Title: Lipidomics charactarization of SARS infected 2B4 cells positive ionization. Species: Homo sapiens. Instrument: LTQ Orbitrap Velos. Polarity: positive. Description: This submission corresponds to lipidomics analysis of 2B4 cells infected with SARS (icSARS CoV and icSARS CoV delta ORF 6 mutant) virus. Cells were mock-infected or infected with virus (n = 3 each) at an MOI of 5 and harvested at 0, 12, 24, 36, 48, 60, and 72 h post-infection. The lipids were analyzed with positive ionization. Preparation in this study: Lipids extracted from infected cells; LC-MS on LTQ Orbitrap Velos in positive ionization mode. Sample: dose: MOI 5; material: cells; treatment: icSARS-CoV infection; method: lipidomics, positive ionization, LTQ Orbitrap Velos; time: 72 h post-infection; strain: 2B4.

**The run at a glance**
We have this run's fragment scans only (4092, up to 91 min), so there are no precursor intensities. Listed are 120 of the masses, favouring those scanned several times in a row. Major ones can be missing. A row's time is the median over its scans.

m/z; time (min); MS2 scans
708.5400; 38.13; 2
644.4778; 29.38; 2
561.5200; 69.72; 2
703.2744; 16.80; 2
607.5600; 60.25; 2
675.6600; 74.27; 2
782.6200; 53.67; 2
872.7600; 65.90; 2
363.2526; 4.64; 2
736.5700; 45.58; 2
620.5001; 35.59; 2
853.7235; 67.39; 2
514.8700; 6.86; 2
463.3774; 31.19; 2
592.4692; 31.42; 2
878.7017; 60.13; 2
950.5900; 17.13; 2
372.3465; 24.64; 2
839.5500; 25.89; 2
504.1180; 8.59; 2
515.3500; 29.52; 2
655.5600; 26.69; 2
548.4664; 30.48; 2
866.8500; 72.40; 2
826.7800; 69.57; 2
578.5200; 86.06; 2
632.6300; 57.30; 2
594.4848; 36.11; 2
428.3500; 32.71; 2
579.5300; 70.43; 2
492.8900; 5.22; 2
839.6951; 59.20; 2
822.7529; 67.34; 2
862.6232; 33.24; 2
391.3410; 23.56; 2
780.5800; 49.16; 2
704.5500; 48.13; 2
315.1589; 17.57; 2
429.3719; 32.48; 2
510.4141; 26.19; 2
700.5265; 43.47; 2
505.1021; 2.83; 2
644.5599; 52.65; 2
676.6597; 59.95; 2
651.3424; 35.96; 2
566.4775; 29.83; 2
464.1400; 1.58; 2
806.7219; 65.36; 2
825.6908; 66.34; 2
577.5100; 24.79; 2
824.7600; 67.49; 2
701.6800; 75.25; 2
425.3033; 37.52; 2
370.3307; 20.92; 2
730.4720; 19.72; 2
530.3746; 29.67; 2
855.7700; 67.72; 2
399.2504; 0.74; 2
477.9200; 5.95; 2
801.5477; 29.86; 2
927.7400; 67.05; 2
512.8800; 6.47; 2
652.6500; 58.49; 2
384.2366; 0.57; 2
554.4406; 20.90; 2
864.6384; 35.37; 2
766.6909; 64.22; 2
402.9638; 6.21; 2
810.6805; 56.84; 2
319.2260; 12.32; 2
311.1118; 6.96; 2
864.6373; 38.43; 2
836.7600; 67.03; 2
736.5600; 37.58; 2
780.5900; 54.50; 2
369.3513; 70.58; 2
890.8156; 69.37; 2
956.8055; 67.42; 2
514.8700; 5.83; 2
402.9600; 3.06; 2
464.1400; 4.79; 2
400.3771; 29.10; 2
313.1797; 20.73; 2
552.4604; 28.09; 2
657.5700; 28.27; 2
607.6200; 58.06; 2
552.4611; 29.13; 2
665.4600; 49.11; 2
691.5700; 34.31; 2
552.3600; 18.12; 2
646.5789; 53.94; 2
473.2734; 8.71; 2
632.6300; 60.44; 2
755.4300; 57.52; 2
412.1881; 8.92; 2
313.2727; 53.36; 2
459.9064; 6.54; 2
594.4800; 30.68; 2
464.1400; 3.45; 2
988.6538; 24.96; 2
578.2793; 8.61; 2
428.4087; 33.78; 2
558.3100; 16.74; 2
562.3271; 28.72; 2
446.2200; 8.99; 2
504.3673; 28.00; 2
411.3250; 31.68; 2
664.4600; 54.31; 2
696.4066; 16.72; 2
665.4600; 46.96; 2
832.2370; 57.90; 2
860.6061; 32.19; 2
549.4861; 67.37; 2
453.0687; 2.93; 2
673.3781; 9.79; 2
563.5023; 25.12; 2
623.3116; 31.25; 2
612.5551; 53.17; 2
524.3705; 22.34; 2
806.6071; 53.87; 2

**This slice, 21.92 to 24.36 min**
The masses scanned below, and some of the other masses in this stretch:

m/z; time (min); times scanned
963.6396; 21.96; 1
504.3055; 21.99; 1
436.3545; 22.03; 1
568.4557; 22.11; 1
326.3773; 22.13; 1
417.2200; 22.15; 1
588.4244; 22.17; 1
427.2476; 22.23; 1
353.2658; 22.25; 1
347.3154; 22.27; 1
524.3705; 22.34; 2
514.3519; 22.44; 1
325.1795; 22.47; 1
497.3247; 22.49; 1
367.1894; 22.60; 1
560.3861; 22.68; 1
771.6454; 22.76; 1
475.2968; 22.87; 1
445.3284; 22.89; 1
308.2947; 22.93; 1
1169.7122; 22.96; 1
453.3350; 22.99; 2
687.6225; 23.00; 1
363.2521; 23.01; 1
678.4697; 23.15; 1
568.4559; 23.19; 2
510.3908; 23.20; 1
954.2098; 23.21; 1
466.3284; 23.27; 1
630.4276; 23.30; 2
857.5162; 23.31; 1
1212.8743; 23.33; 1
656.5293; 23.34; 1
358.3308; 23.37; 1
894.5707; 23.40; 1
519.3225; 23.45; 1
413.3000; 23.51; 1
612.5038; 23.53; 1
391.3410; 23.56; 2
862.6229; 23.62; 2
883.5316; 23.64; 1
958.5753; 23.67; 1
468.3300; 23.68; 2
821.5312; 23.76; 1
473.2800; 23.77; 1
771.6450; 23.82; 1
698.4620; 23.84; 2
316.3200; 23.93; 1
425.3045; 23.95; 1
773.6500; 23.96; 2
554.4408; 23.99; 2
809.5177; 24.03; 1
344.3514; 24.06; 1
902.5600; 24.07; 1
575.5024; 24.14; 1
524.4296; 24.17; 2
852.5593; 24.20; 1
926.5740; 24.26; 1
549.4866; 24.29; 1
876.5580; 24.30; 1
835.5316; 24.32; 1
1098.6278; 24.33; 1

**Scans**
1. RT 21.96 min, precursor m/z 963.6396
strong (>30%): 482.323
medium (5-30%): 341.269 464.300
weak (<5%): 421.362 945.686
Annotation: Ion formula C46H97N2O14P2+; adduct and structure open. This scan alone may not settle the call.
Peaks:
  482.323 = C23H49NO7P+
  464.300 = C26H42NO6+
  341.269 = C20H37O4+

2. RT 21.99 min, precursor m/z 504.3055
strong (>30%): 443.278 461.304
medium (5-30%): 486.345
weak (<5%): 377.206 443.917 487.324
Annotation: Best ion formula, uncertain: C23H48NNaO7P+. This scan alone may not settle the call.

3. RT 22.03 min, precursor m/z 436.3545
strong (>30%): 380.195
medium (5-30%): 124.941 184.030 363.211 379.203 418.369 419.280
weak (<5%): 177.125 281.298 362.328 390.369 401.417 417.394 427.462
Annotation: Best ion formula, uncertain: C23H51NO4P+. This scan alone may not settle the call. Some main peaks are unassigned, so the spectrum may be mixed.

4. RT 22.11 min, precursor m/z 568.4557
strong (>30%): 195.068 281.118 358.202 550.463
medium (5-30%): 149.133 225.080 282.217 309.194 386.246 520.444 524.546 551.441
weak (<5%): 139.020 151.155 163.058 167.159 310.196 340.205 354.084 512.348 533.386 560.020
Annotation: Best ion formula, uncertain: C33H62NO6+. This scan alone may not settle the call.

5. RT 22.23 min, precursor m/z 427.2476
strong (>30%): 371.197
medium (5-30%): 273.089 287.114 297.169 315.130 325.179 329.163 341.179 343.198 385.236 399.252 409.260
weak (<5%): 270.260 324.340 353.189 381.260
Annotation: Ion formula C26H35O5+; adduct and structure open. This scan alone may not settle the call.

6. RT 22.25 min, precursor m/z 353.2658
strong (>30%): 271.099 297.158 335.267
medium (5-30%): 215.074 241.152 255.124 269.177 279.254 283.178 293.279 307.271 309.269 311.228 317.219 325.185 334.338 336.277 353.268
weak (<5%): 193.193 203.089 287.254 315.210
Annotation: Best ion formula, uncertain: C19H38NaO4+. Another ion of the same compound would help confirm this. Some main peaks are unassigned, so the spectrum may be mixed.

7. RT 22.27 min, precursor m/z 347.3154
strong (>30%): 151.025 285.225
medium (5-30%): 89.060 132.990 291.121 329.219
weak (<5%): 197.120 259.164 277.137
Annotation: Best ion formula, uncertain: C20H43O4+. This scan alone may not settle the call. Some main peaks are unassigned, so the spectrum may be mixed.

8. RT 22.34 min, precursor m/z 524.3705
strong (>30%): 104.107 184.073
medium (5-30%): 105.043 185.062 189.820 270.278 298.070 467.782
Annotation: Level 3: LPC 18:0 | C26H54NO7P | [M+H]+. Branching and the place of the chain on the backbone are not determined.
Peaks:
  270.278 = C17H36NO+
  184.073 = C5H15NO4P+
  104.107 = C5H14NO+

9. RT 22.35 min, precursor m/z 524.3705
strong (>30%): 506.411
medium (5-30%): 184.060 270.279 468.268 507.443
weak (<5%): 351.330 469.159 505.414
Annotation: Best ion formula, uncertain: C26H55NO7P+. Some main peaks are unassigned, so the spectrum may be mixed.

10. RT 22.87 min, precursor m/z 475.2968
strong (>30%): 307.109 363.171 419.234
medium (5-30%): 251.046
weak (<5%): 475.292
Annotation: C28H44O4P+; most likely C28H43O4P as [M+H]+. No structure assigned. Class: Organic phosphoric acids and derivatives.
Peaks:
  475.292 = C28H44O4P+ precursor
  419.234 = C24H36O4P+
  363.171 = C20H28O4P+
  307.109 = C16H20O4P+
  251.046 = C12H12O4P+
Ranked candidates for C28H43O4P [M+H]+:
  bis(2,4-ditert-butylphenyl) hydrogen phosphate, CC(C)(C)c1ccc(OP(=O)(O)Oc2ccc(C(C)(C)C)cc2C(C)(C)C)c(C(C)(C)C)c1 0.36
  none of these 0.64

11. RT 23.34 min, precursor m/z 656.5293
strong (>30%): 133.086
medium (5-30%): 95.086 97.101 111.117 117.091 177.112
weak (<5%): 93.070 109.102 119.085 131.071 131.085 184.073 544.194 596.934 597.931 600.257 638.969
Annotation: [M+NH4]+ of C34H70O10; a weak lead is CCCCCCCCCCCCCCCCOCCOCCOCCOCCOCCOCCOCCOCCOCCO or something close to it.
Peaks:
  117.091 = C6H13O2+
  111.117 = C8H15+
  97.101 = C7H13+
  95.086 = C7H11+

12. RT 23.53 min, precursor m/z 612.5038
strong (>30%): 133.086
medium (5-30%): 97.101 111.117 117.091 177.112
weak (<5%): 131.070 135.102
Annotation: C32H70NO9+; most likely C32H66O9 as [M+NH4]+. No structure assigned. Class: Organooxygen compounds.
Peaks:
  117.091 = C6H13O2+
  111.117 = C8H15+
  97.101 = C7H13+
Ranked candidates for C32H66O9 [M+NH4]+:
  CCCCCCCCCCCCCCCCOCCOCCOCCOCCOCCOCCOCCOCCO 0.50
  none of these 0.50

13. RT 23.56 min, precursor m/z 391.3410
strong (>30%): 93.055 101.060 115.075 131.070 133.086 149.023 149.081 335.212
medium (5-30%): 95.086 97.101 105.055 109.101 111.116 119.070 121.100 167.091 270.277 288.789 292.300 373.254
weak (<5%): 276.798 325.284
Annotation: C22H47O5+; most likely C22H46O5 as [M+H]+. No structure assigned.
Peaks:
  167.091 = C6H15O5+
  149.081 = C6H13O4+
  131.070 = C6H11O3+
  119.070 = C5H11O3+
  115.075 = C6H11O2+
  111.116 = C8H15+
  109.101 = C8H13+
  105.055 = C4H9O3+
  101.060 = C5H9O2+
  97.101 = C7H13+
  95.086 = C7H11+
  93.055 = C3H9O3+
Ranked candidates for C22H46O5 [M+H]+:
  CC(C)CCCC(C)CCCC(C)CCCOCC(O)COCC(O)CO 0.26
  3-(3-hexadecoxy-2-hydroxypropoxy)propane-1,2-diol, CCCCCCCCCCCCCCCCOCC(O)COCC(O)CO 0.14
  none of these 0.60

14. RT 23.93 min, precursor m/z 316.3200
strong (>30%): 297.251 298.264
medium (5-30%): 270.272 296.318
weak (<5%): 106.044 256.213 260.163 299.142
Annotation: Ion formula C19H42NO2+; adduct and structure open. This scan alone may not settle the call. Some main peaks are unassigned, so the spectrum may be mixed.

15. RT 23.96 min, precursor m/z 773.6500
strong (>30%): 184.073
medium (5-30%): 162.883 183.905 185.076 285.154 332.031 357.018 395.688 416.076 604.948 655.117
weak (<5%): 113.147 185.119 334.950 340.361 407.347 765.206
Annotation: sphingomyelin; SM 39:1;O2; C44H89N2O6P; [M+H]+. Sum composition; the individual chains are not resolved.
Peaks:
  184.073 = C5H15NO4P+

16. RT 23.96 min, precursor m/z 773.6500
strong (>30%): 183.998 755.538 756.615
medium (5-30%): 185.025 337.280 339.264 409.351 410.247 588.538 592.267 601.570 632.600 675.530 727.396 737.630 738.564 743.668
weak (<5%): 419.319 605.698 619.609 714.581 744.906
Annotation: Ion formula C44H90N2O6P+; adduct and structure open. This scan alone may not settle the call. Some main peaks are unassigned, so the spectrum may be mixed.

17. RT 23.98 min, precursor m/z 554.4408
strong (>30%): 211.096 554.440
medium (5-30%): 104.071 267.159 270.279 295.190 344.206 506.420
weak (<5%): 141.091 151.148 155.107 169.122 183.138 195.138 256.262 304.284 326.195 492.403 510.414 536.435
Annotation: Best ion formula, uncertain: C32H60NO6+.
Peaks:
  554.440 = C32H60NO6+ precursor
  506.420 = C31H56NO4+
  344.206 = C17H30NO6+
  326.195 = C17H28NO5+
  304.284 = C17H38NO3+
  295.190 = C17H27O4+
  270.279 = C17H36NO+
  267.159 = C15H23O4+
  211.096 = C11H15O4+
  195.138 = C12H19O2+
  104.071 = C4H10NO2+

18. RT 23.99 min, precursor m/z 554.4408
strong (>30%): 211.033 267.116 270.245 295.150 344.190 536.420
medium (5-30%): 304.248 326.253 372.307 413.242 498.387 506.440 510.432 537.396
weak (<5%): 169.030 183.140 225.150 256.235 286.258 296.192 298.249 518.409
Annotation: Best ion formula, uncertain: C32H60NO6+. This scan alone may not settle the call.

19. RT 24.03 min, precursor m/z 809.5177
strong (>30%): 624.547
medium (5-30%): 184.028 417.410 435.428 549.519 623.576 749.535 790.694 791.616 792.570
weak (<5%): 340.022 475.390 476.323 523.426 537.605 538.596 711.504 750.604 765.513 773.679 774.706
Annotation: Best ion formula, uncertain: C41H78O13P+. This scan alone may not settle the call.

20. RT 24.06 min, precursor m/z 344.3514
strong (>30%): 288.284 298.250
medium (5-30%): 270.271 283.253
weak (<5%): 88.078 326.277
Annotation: Ion formula C21H46NO2+; adduct and structure open. This scan alone may not settle the call. Some main peaks are unassigned, so the spectrum may be mixed.

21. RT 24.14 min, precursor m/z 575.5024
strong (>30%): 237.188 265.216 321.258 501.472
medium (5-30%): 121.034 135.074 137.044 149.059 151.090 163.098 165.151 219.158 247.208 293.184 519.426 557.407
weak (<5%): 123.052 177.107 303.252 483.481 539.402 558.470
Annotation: Best ion formula, uncertain: C37H67O4+.

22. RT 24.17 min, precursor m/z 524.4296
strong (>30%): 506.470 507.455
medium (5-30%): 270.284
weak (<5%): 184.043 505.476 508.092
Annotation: Best ion formula, uncertain: C31H58NO5+. This scan alone may not settle the call. Some main peaks are unassigned, so the spectrum may be mixed.

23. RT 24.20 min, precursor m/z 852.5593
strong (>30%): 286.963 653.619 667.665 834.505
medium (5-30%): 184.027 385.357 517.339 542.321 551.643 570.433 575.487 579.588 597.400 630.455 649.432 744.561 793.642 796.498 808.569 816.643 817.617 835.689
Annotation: Best ion formula, uncertain: C43H83NO13P+. This scan alone may not settle the call.

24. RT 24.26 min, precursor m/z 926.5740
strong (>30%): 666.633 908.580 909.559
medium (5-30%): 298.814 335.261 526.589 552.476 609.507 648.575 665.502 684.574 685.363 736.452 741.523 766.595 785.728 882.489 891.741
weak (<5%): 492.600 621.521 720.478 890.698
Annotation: Tentatively the lipid PI 40:7 (C49H81O13P, [M+NH4]+). This scan alone may not settle the call.
Peaks:
  766.595 = C48H80NO6+
  741.523 = C45H74O6P+
  736.452 = C40H67NO9P+
  720.478 = C37H71NO10P+
  666.633 = C46H82O2+•
  665.502 = C42H67NO5+•
  609.507 = C37H69O6+

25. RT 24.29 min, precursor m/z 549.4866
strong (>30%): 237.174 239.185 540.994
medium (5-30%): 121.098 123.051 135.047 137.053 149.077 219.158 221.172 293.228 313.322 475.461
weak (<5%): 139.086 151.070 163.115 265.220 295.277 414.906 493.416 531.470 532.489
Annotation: Ion formula C35H65O4+; adduct and structure open. This scan alone may not settle the call. Some main peaks are unassigned, so the spectrum may be mixed.

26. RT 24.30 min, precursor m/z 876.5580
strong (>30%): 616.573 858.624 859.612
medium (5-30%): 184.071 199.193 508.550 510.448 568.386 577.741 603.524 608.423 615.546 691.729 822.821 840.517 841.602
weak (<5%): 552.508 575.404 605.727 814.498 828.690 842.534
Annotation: Best ion formula, uncertain: C45H83NO13P+. Another ion of the same compound would help confirm this. Some main peaks are unassigned, so the spectrum may be mixed.

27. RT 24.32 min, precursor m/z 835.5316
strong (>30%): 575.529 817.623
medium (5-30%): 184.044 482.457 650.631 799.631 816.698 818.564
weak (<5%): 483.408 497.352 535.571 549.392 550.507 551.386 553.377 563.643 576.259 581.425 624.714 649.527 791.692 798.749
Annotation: Best ion formula, uncertain: C43H80O13P+. This scan alone may not settle the call.

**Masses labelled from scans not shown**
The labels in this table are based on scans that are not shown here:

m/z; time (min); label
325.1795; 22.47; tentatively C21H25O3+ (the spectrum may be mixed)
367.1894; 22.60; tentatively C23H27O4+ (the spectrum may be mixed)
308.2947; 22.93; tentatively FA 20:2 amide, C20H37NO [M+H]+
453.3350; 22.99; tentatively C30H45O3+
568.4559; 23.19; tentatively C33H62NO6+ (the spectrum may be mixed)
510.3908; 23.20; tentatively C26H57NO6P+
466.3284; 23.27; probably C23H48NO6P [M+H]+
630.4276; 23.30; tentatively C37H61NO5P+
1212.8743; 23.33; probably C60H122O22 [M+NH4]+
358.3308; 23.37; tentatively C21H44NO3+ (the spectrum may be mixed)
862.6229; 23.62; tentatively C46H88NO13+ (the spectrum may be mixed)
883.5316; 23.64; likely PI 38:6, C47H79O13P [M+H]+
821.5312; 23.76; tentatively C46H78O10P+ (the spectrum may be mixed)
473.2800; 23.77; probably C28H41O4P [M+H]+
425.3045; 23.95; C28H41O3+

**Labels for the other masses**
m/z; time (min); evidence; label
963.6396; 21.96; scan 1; probably C46H97N2O14P2+
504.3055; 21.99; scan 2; tentatively C23H48NNaO7P+
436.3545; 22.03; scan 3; tentatively C23H51NO4P+ (the spectrum may be mixed)
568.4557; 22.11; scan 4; tentatively C33H62NO6+
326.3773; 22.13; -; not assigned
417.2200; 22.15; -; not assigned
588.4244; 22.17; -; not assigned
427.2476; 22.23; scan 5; probably C26H35O5+
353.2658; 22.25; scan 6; tentatively C19H38NaO4+ (the spectrum may be mixed)
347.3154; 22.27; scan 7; tentatively C20H43O4+ (the spectrum may be mixed)
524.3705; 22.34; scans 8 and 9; LPC 18:0, C26H54NO7P [M+H]+
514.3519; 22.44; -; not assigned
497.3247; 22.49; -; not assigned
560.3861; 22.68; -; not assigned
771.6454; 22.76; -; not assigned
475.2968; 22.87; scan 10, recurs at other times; probably C28H43O4P [M+H]+ (perhaps background, or a peak's tail)
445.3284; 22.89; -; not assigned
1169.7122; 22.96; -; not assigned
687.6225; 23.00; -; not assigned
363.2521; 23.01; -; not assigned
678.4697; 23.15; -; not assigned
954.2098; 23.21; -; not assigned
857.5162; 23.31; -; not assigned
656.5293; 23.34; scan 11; tentatively CCCCCCCCCCCCCCCCOCCOCCOCCOCCOCCOCCOCCOCCOCCO or an isomer, C34H70O10 [M+NH4]+, usually a lab contaminant
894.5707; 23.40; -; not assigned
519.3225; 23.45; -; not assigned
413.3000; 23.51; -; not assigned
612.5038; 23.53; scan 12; probably C32H66O9 [M+NH4]+
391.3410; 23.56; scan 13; probably C22H46O5 [M+H]+
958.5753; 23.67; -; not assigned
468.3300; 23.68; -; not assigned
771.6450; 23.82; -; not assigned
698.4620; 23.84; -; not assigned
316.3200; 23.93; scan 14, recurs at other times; probably C19H42NO2+ (the spectrum may be mixed) (perhaps background, or a peak's tail)
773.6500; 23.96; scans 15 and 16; SM 39:1;O2, C44H89N2O6P [M+H]+
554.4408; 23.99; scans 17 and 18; tentatively C32H60NO6+
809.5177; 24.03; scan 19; tentatively C41H78O13P+
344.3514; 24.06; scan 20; probably C21H46NO2+ (the spectrum may be mixed)
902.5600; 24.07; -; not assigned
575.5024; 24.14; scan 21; tentatively C37H67O4+
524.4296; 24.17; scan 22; tentatively C31H58NO5+ (the spectrum may be mixed)
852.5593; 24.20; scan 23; tentatively C43H83NO13P+
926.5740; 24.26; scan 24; tentatively PI 40:7, C49H81O13P [M+NH4]+
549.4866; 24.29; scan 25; probably C35H65O4+ (the spectrum may be mixed)
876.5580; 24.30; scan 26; tentatively C45H83NO13P+ (the spectrum may be mixed)
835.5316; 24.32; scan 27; tentatively C43H80O13P+
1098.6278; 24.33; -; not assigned